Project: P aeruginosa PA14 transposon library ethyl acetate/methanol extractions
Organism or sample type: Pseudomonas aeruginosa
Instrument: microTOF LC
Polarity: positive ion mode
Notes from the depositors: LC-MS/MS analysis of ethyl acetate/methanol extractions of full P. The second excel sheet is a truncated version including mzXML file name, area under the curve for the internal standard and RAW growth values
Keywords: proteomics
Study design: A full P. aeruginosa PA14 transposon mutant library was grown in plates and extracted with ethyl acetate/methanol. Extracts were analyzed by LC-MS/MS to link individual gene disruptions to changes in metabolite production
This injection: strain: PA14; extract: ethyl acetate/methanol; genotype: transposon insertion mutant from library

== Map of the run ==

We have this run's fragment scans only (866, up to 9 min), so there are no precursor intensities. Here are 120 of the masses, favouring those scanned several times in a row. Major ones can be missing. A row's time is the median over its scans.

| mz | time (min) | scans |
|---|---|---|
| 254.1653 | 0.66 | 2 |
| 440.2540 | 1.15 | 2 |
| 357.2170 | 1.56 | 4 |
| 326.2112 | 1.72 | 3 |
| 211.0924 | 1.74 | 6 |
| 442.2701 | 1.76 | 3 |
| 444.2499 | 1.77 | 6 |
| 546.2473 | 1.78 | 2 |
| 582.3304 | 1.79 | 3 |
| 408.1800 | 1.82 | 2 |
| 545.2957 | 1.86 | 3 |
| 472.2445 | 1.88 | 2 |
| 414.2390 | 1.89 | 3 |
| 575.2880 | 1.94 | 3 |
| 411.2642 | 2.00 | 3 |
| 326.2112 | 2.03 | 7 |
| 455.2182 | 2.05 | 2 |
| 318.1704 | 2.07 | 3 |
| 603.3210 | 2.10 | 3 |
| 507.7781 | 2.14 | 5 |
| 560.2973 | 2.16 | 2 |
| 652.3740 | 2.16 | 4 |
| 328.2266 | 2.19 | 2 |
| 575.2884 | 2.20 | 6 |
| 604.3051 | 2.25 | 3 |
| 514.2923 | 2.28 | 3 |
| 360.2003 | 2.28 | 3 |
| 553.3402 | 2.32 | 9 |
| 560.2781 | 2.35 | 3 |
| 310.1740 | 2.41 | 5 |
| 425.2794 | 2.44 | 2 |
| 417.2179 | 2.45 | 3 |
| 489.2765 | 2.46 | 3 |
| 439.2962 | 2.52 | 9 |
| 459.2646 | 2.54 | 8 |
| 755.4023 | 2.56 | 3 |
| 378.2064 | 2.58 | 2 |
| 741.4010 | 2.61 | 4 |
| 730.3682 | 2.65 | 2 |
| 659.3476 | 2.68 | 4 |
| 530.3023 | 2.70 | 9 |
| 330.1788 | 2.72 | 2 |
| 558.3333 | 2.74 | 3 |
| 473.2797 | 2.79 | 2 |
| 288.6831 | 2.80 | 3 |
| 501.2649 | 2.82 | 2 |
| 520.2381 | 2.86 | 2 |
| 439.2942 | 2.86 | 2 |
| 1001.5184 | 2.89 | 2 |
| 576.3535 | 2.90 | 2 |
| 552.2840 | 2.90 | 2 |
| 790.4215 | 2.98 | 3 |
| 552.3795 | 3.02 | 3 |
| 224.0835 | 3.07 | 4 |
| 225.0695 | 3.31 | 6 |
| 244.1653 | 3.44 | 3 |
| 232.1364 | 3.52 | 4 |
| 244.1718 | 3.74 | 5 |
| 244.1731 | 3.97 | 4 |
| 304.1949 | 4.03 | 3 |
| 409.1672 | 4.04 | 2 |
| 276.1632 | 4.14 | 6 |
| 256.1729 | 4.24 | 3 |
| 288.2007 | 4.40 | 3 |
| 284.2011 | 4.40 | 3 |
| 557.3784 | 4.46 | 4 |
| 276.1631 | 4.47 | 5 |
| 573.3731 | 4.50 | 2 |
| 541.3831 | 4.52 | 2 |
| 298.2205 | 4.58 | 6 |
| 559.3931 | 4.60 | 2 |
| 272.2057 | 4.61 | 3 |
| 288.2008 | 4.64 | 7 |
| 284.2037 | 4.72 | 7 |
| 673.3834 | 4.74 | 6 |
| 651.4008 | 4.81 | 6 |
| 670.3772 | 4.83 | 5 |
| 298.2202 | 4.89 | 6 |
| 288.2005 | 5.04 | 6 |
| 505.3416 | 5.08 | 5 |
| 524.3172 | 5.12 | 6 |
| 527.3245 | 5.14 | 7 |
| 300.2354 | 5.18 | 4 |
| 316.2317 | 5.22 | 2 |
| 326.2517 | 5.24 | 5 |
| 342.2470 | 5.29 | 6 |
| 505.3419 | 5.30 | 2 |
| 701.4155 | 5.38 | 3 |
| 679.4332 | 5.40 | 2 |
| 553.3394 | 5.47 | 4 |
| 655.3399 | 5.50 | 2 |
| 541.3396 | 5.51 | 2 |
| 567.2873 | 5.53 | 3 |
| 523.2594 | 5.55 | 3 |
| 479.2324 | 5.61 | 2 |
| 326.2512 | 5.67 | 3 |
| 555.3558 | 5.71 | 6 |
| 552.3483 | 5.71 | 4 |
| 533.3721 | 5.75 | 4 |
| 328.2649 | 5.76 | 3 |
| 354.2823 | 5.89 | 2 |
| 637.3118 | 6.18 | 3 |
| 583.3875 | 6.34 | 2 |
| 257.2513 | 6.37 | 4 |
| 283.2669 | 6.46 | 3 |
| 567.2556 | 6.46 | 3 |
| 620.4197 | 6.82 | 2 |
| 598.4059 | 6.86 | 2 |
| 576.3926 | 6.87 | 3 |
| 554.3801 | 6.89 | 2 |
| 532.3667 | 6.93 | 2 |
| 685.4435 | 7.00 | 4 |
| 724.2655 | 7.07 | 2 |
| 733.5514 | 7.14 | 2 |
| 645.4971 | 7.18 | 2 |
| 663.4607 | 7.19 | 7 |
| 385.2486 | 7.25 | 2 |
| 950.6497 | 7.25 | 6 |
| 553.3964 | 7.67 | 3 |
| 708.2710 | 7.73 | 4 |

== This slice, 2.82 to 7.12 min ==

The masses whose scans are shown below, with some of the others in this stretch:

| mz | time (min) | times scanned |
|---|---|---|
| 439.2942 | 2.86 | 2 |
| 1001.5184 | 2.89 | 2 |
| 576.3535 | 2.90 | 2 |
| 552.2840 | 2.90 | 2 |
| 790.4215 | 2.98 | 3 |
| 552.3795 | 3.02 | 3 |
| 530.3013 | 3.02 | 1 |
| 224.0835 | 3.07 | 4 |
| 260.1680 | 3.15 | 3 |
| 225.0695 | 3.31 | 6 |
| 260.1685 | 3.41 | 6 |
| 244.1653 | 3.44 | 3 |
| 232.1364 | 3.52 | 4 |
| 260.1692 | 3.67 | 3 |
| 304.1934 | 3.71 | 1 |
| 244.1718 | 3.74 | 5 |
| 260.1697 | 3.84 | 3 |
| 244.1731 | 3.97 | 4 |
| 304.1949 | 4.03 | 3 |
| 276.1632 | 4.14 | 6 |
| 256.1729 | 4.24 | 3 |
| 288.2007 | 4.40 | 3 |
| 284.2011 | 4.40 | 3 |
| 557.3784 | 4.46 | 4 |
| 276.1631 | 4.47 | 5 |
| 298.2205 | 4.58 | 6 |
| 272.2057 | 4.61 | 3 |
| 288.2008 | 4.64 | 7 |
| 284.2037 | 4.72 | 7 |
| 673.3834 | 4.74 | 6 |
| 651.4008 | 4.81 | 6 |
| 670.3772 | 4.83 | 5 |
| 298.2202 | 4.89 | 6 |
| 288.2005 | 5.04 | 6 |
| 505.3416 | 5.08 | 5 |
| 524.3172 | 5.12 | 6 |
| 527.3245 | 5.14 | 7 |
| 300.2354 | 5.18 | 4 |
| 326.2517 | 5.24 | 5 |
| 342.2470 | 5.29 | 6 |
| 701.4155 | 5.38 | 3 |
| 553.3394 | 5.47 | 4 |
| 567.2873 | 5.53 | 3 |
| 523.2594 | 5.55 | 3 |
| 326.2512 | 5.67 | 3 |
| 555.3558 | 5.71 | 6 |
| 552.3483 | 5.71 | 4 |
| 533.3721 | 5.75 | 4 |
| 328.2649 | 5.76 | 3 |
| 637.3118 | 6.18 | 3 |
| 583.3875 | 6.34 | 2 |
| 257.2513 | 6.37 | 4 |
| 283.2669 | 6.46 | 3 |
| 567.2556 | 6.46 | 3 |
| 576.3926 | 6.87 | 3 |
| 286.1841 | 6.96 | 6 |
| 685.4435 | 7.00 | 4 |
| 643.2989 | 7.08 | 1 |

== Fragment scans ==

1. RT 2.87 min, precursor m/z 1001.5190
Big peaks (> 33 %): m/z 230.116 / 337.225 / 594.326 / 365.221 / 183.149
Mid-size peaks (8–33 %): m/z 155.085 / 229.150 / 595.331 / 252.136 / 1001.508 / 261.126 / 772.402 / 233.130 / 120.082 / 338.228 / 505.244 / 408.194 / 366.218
[M+H]+ of C50H68N10O12; a weak lead is CCC(C)C(NC(=O)C1CCCN1C(=O)CNC(=O)C1CCCN1C(=O)C(Cc1ccccc1)NC(=O)C1CCCN1C(=O)C(N)Cc1ccc(O)cc1)C(=O)N1CCCC1C(=O)NC(CC(N)=O)C(=O)O or something close to it. Confidence 0.51.
Candidates for C50H68N10O12 [M+H]+, with the chance of each: CCC(C)C(NC(=O)C1CCCN1C(=O)CNC(=O)C1CCCN1C(=O)C(Cc1ccccc1)NC(=O)C1CCCN1C(=O)C(N)Cc1ccc(O)cc1)C(=O)N1CCCC1C(=O)NC(CC(N)=O)C(=O)O (0.30); other (0.70)
Annotated peaks: m/z 120.082 C8H10N+; m/z 155.085 C12H11+; m/z 183.149 C10H19N2O+; m/z 1001.508 precursor

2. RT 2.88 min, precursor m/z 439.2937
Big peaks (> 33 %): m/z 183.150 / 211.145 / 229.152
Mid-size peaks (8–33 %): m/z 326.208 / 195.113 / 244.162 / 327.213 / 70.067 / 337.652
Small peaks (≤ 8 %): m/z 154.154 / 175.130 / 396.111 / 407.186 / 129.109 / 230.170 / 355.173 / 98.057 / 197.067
Likely formula C22H38N4O5 ([M+H]+, ion C22H39N4O5+). Confidence 0.91. Likely class: Polypeptides. A better scan would help confirm this.
Candidates for C22H38N4O5 [M+H]+, with the chance of each: CCC(C)C(N)C(=O)N1CCCC1C(=O)NC(CC(C)C)C(=O)N1CCCC1C(=O)O (in silico) (0.06); CC(C)CC(N)C(=O)N1CCCC1C(=O)NC(CC(C)C)C(=O)N1CCCC1C(=O)O (in silico) (0.06); CCC(C)C(NC(=O)C1CCCN1C(=O)C(N)CC(C)C)C(=O)N1CCCC1C(=O)O (in silico) (0.04); other (0.84)
Annotated peaks: m/z 183.150 C10H19N2O+; m/z 195.113 C10H15N2O2+; m/z 197.067 C7H9N4O3+; m/z 211.145 C11H19N2O2+; m/z 229.152 C11H21N2O3+; m/z 327.213 C18H31O5+ (loss of C4H8N4)

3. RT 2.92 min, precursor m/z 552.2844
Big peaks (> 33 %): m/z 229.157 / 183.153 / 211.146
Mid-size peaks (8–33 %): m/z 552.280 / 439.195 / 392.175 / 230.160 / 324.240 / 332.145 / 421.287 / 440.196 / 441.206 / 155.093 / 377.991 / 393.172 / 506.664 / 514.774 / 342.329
Tentative composition C27H39N5NaO6+. Another ion of the same compound would help confirm this. Confidence 0.70.
Annotated peaks: m/z 155.093 C6H11N4O+; m/z 421.287 C25H38N2NaO2+ (loss of C2HN3O4); m/z 552.280 precursor

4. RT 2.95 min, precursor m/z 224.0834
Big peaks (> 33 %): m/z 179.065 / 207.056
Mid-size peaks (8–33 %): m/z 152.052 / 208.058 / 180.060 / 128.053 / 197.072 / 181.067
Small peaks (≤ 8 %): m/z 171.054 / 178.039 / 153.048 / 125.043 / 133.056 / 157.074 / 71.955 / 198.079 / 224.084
Tentative composition C13H10N3O+. A better scan would help confirm this. Some main peaks are unassigned, so the spectrum may be mixed.

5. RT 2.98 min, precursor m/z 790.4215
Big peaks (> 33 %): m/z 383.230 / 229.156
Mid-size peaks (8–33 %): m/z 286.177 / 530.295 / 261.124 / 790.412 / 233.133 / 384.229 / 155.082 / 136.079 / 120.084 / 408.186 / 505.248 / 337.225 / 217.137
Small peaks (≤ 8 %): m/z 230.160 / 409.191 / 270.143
Likely formula C41H55N7O9 ([M+H]+, ion C41H56N7O9+). A better scan would help confirm this. Confidence 0.71.
Candidates for C41H55N7O9 [M+H]+, with the chance of each: CCC(C)C(NC(=O)C1CCCN1C(=O)CNC(=O)C1CCCN1C(=O)C(Cc1ccccc1)NC(=O)C1CCCN1C(=O)C(N)Cc1ccc(O)cc1)C(=O)O (0.38); other (0.62)
Annotated peaks: m/z 155.082 C7H11N2O2+; m/z 233.133 C18H17+; m/z 261.124 C14H17N2O3+; m/z 790.412 precursor

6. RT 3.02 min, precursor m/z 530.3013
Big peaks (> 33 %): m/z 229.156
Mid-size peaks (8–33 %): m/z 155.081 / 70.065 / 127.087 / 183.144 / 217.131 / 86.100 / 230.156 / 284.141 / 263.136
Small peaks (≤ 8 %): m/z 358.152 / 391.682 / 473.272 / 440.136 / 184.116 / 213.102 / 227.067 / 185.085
[M+H]+ of C27H39N5O6; a weak lead is CCC(C)C(NC(=O)C1CCCN1C(=O)CNC(=O)C1CCCN1C(=O)C(N)Cc1ccccc1)C(=O)O or something close to it. Confidence 0.51. Likely class: Polypeptides. A better scan would help confirm this.
Candidates for C27H39N5O6 [M+H]+, with the chance of each: CCC(C)C(NC(=O)C1CCCN1C(=O)CNC(=O)C1CCCN1C(=O)C(N)Cc1ccccc1)C(=O)O (0.29); CC(C)CC(NC(=O)C1CCCN1C(=O)CNC(=O)C1CCCN1C(=O)C(N)Cc1ccccc1)C(=O)O (in silico) (0.07); CCC(C)C(NC(=O)C1CCCN1C(=O)C(Cc1ccccc1)NC(=O)C1CCCN1C(=O)CN)C(=O)O (0.03); other (0.61)
Annotated peaks: m/z 70.065 C4H8N+; m/z 127.087 C6H11N2O+; m/z 155.081 C7H11N2O2+; m/z 213.102 C13H13N2O+; m/z 227.067 C9H11N2O5+; m/z 230.156 C15H20NO+; m/z 358.152 C17H20N5O4+ (loss of C10H20O2); m/z 473.272 C25H37N4O5+ (loss of C2H3NO)

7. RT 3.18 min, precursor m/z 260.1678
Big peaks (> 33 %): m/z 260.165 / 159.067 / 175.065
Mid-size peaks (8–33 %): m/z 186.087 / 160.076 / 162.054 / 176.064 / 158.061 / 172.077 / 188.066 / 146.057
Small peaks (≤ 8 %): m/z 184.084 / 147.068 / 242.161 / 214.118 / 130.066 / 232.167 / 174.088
Likely calcium adduct ion: CaC15H26N+. Confidence 0.70.

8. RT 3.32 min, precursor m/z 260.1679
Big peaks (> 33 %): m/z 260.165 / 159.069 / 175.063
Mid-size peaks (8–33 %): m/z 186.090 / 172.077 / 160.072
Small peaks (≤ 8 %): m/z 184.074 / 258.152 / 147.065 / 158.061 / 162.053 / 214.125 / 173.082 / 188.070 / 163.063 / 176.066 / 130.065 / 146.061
Likely calcium adduct ion: CaC15H26N+. Confidence 0.70.

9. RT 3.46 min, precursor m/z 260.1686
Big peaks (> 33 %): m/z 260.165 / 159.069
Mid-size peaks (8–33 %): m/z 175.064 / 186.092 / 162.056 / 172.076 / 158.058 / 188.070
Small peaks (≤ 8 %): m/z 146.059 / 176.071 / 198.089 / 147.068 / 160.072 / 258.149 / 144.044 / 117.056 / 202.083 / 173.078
Likely calcium adduct ion: CaC15H26N+. Confidence 0.70.

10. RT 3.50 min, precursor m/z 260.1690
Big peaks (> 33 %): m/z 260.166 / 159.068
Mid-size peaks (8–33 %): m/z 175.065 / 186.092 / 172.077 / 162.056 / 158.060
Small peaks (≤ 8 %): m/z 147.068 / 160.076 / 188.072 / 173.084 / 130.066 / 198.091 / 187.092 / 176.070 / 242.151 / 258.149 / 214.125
Likely calcium adduct ion: CaC15H26N+. Confidence 0.70.

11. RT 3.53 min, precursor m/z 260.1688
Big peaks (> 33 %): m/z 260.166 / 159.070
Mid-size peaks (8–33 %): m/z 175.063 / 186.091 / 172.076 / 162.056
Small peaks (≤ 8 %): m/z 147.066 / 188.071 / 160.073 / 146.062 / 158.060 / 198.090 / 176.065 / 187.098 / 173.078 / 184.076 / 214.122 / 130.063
Likely calcium adduct ion: CaC15H26N+. Confidence 0.70.

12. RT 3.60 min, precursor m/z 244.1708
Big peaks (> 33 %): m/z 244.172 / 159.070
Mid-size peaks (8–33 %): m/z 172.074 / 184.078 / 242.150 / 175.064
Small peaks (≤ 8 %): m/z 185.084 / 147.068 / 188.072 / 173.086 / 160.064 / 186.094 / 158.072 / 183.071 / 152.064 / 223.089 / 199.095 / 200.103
HHQ, CCCCCCCc1cc(=O)c2ccccc2[nH]1; C16H21NO, [M+H]+. No standard was run.

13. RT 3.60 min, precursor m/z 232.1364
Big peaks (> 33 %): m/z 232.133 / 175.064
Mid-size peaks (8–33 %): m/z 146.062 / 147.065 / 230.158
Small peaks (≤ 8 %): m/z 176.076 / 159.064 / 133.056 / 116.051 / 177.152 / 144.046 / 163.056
Likely formula C14H17NO2 ([M+H]+, ion C14H18NO2+). Confidence 0.85. Likely class: Quinolines and derivatives.
Candidates for C14H17NO2 [M+H]+, with the chance of each: 3-hydroxy-2-pentyl-1H-quinolin-4-one, CCCCCc1nc2ccccc2c(O)c1O (in silico) (0.14); other (0.86)
Annotated peaks: m/z 116.051 C8H6N+ (loss of C6H12O2); m/z 144.046 C9H6NO+ (loss of C5H12O); m/z 146.062 C9H8NO+ (loss of C5H10O); m/z 232.133 precursor

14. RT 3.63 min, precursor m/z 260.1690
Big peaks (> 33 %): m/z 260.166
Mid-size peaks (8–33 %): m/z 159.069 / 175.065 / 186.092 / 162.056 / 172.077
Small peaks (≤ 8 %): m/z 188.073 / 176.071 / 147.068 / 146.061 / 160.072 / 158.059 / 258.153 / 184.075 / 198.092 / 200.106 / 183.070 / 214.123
Likely calcium adduct ion: CaC15H26N+. Confidence 0.82.

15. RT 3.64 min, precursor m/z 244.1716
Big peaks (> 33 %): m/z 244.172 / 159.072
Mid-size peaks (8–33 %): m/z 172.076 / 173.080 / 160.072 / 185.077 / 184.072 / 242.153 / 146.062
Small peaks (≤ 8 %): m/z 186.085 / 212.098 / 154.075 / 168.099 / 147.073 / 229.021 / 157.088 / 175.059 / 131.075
Tentative composition C16H22NO+. A better scan would help confirm this.

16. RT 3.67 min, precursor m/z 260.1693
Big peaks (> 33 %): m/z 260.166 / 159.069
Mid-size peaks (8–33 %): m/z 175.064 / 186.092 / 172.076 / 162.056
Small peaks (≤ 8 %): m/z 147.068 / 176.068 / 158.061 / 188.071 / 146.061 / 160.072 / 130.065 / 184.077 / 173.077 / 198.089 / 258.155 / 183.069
Likely calcium adduct ion: CaC15H26N+. Confidence 0.70.

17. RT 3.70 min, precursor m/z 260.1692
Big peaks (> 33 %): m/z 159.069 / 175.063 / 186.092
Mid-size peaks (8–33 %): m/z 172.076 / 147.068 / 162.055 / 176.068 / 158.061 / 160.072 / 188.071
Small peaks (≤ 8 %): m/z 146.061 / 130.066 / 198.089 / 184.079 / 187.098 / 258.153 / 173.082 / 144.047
Likely calcium adduct ion: CaC15H26N+. Confidence 0.70.

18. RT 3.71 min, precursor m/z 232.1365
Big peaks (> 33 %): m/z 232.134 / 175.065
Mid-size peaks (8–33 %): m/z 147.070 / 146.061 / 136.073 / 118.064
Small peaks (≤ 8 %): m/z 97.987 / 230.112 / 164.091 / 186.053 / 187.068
Tentative composition C14H18NO2+. A better scan would help confirm this.

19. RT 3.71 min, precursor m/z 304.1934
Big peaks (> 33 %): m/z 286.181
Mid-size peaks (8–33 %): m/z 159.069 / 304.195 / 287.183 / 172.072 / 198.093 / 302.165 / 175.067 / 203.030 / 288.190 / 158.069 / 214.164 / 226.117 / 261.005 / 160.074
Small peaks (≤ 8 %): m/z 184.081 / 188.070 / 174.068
Tentative composition C18H26NO3+. Confidence 0.55.
Annotated peaks: m/z 188.070 C11H10NO2+ (loss of C7H16O); m/z 286.181 C18H24NO2+ (loss of H2O)

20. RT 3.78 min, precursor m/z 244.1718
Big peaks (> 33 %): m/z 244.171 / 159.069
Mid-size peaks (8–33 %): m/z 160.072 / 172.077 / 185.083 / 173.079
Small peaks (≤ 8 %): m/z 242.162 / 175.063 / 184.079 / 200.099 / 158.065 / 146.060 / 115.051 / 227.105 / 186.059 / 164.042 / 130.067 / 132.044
Likely formula C16H21NO ([M+H]+, ion C16H22NO+). Confidence 0.83. Likely class: Quinolines and derivatives.
Candidates for C16H21NO [M+H]+, with the chance of each: HHQ, CCCCCCCc1cc(=O)c2ccccc2[nH]1 (0.13); 2-(5-methylhexyl)-1H-quinolin-4-one, CC(C)CCCCc1cc(=O)c2ccccc2[nH]1 (0.05); other (0.82)
Annotated peaks: m/z 146.060 C9H8NO+ (loss of C7H14); m/z 172.077 C11H10NO+ (loss of C5H12); m/z 244.171 precursor

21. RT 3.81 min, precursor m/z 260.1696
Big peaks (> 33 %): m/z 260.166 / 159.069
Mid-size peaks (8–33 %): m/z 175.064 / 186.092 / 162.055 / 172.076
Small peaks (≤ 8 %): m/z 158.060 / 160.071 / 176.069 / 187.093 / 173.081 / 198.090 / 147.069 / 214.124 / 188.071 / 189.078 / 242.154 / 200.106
Likely calcium adduct ion: CaC15H26N+. Confidence 0.70.

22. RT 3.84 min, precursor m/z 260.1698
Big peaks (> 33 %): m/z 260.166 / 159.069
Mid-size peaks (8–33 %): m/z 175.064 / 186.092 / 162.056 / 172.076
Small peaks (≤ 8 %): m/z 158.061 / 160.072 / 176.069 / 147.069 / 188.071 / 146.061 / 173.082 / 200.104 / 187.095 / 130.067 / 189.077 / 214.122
Likely calcium adduct ion: CaC15H26N+. Confidence 0.70.

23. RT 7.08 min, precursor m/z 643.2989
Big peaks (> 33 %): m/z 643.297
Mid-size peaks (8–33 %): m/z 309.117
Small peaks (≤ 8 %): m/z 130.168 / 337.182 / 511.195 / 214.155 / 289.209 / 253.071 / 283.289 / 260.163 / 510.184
Likely formula C33H50O7P2 ([M+Na]+, ion C33H50NaO7P2+). Another ion of the same compound would help confirm this. Confidence 0.71.

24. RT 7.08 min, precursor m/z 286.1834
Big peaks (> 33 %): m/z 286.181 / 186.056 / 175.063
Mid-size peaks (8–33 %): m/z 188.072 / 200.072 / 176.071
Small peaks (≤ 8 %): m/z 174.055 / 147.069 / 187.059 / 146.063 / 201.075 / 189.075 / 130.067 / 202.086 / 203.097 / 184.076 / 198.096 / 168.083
Likely calcium adduct ion: CaC15H29NNa+. Confidence 0.79.

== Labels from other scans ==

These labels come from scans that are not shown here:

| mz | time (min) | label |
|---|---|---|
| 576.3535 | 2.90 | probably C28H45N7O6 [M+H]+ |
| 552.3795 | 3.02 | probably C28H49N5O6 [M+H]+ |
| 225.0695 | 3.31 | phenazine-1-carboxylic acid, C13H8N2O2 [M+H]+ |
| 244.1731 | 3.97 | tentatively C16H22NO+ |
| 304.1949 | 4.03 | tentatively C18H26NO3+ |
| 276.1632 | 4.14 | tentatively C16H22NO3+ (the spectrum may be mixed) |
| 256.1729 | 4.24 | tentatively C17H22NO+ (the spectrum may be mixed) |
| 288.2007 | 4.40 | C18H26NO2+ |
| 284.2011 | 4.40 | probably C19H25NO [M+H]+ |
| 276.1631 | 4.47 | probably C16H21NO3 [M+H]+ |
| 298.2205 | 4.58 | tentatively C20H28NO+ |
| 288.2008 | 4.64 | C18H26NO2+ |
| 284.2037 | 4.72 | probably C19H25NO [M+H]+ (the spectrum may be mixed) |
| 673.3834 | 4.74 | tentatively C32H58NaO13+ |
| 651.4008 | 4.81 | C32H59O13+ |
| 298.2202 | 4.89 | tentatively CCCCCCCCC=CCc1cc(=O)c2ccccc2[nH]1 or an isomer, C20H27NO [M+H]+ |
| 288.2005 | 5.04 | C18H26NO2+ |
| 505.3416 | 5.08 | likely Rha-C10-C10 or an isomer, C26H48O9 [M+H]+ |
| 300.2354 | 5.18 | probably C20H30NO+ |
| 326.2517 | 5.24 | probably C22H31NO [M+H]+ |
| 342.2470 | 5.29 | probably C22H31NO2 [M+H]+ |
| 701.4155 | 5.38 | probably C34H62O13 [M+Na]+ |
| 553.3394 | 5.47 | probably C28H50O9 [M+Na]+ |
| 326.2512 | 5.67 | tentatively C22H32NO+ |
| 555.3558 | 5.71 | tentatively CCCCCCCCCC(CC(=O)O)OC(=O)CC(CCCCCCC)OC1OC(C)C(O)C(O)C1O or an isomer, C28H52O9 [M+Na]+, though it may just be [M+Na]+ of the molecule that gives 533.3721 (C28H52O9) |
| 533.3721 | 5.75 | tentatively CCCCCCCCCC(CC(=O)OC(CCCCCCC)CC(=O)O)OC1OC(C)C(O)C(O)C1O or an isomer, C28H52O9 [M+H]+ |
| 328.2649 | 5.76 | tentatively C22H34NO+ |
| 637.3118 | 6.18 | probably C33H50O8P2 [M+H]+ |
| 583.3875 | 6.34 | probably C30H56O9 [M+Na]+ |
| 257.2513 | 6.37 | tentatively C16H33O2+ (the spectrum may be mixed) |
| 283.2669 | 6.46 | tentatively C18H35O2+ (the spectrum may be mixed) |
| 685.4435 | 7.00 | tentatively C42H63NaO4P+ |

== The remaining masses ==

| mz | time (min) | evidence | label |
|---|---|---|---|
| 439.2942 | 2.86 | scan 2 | probably C22H38N4O5 [M+H]+ |
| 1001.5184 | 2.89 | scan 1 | tentatively CCC(C)C(NC(=O)C1CCCN1C(=O)CNC(=O)C1CCCN1C(=O)C(Cc1ccccc1)NC(=O)C1CCCN1C(=O)C(N)Cc1ccc(O)cc1)C(=O)N1CCCC1C(=O)NC(CC(N)=O)C(=O)O or an isomer, C50H68N10O12 [M+H]+ |
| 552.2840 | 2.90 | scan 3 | tentatively C27H39N5NaO6+ |
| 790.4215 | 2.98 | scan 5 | probably C41H55N7O9 [M+H]+ |
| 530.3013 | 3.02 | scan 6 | tentatively CCC(C)C(NC(=O)C1CCCN1C(=O)CNC(=O)C1CCCN1C(=O)C(N)Cc1ccccc1)C(=O)O or an isomer, C27H39N5O6 [M+H]+ |
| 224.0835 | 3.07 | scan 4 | tentatively C13H10N3O+ (the spectrum may be mixed) |
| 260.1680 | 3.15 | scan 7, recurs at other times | probably a calcium adduct ion (perhaps background, or a peak's tail) |
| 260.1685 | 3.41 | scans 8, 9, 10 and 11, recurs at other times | probably a calcium adduct ion (perhaps background, or a peak's tail) |
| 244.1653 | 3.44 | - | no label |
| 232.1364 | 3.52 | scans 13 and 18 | probably C14H17NO2 [M+H]+ |
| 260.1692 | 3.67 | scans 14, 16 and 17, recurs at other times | probably a calcium adduct ion (perhaps background, or a peak's tail) |
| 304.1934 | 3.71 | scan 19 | tentatively C18H26NO3+ |
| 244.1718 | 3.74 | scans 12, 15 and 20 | likely HHQ, C16H21NO [M+H]+ |
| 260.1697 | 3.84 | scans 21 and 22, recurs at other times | probably a calcium adduct ion (perhaps background, or a peak's tail) |
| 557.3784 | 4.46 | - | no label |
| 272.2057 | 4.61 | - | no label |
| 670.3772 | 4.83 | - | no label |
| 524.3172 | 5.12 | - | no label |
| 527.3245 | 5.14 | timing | probably [M+Na]+ of the molecule that gives 505.3416 (likely Rha-C10-C10 or an isomer) |
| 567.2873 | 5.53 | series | probably a PEG-type polymer or detergent, one of a series with steps of C2H4O |
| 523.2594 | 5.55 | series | probably a PEG-type polymer or detergent, one of a series with steps of C2H4O |
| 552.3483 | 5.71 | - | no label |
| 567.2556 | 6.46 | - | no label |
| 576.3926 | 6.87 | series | probably a PEG-type polymer or detergent, one of a series with steps of C2H4O |
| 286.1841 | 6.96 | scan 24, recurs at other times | probably a calcium adduct ion (perhaps background, or a peak's tail) |
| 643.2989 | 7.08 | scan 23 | probably C33H50O7P2 [M+Na]+ |

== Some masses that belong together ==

- At 5.08 min, 2 masses probably come from one molecule, likely Rha-C10-C10 or an isomer (C26H48O9): 505.3416 [M+H]+ and 527.3245 [M+Na]+.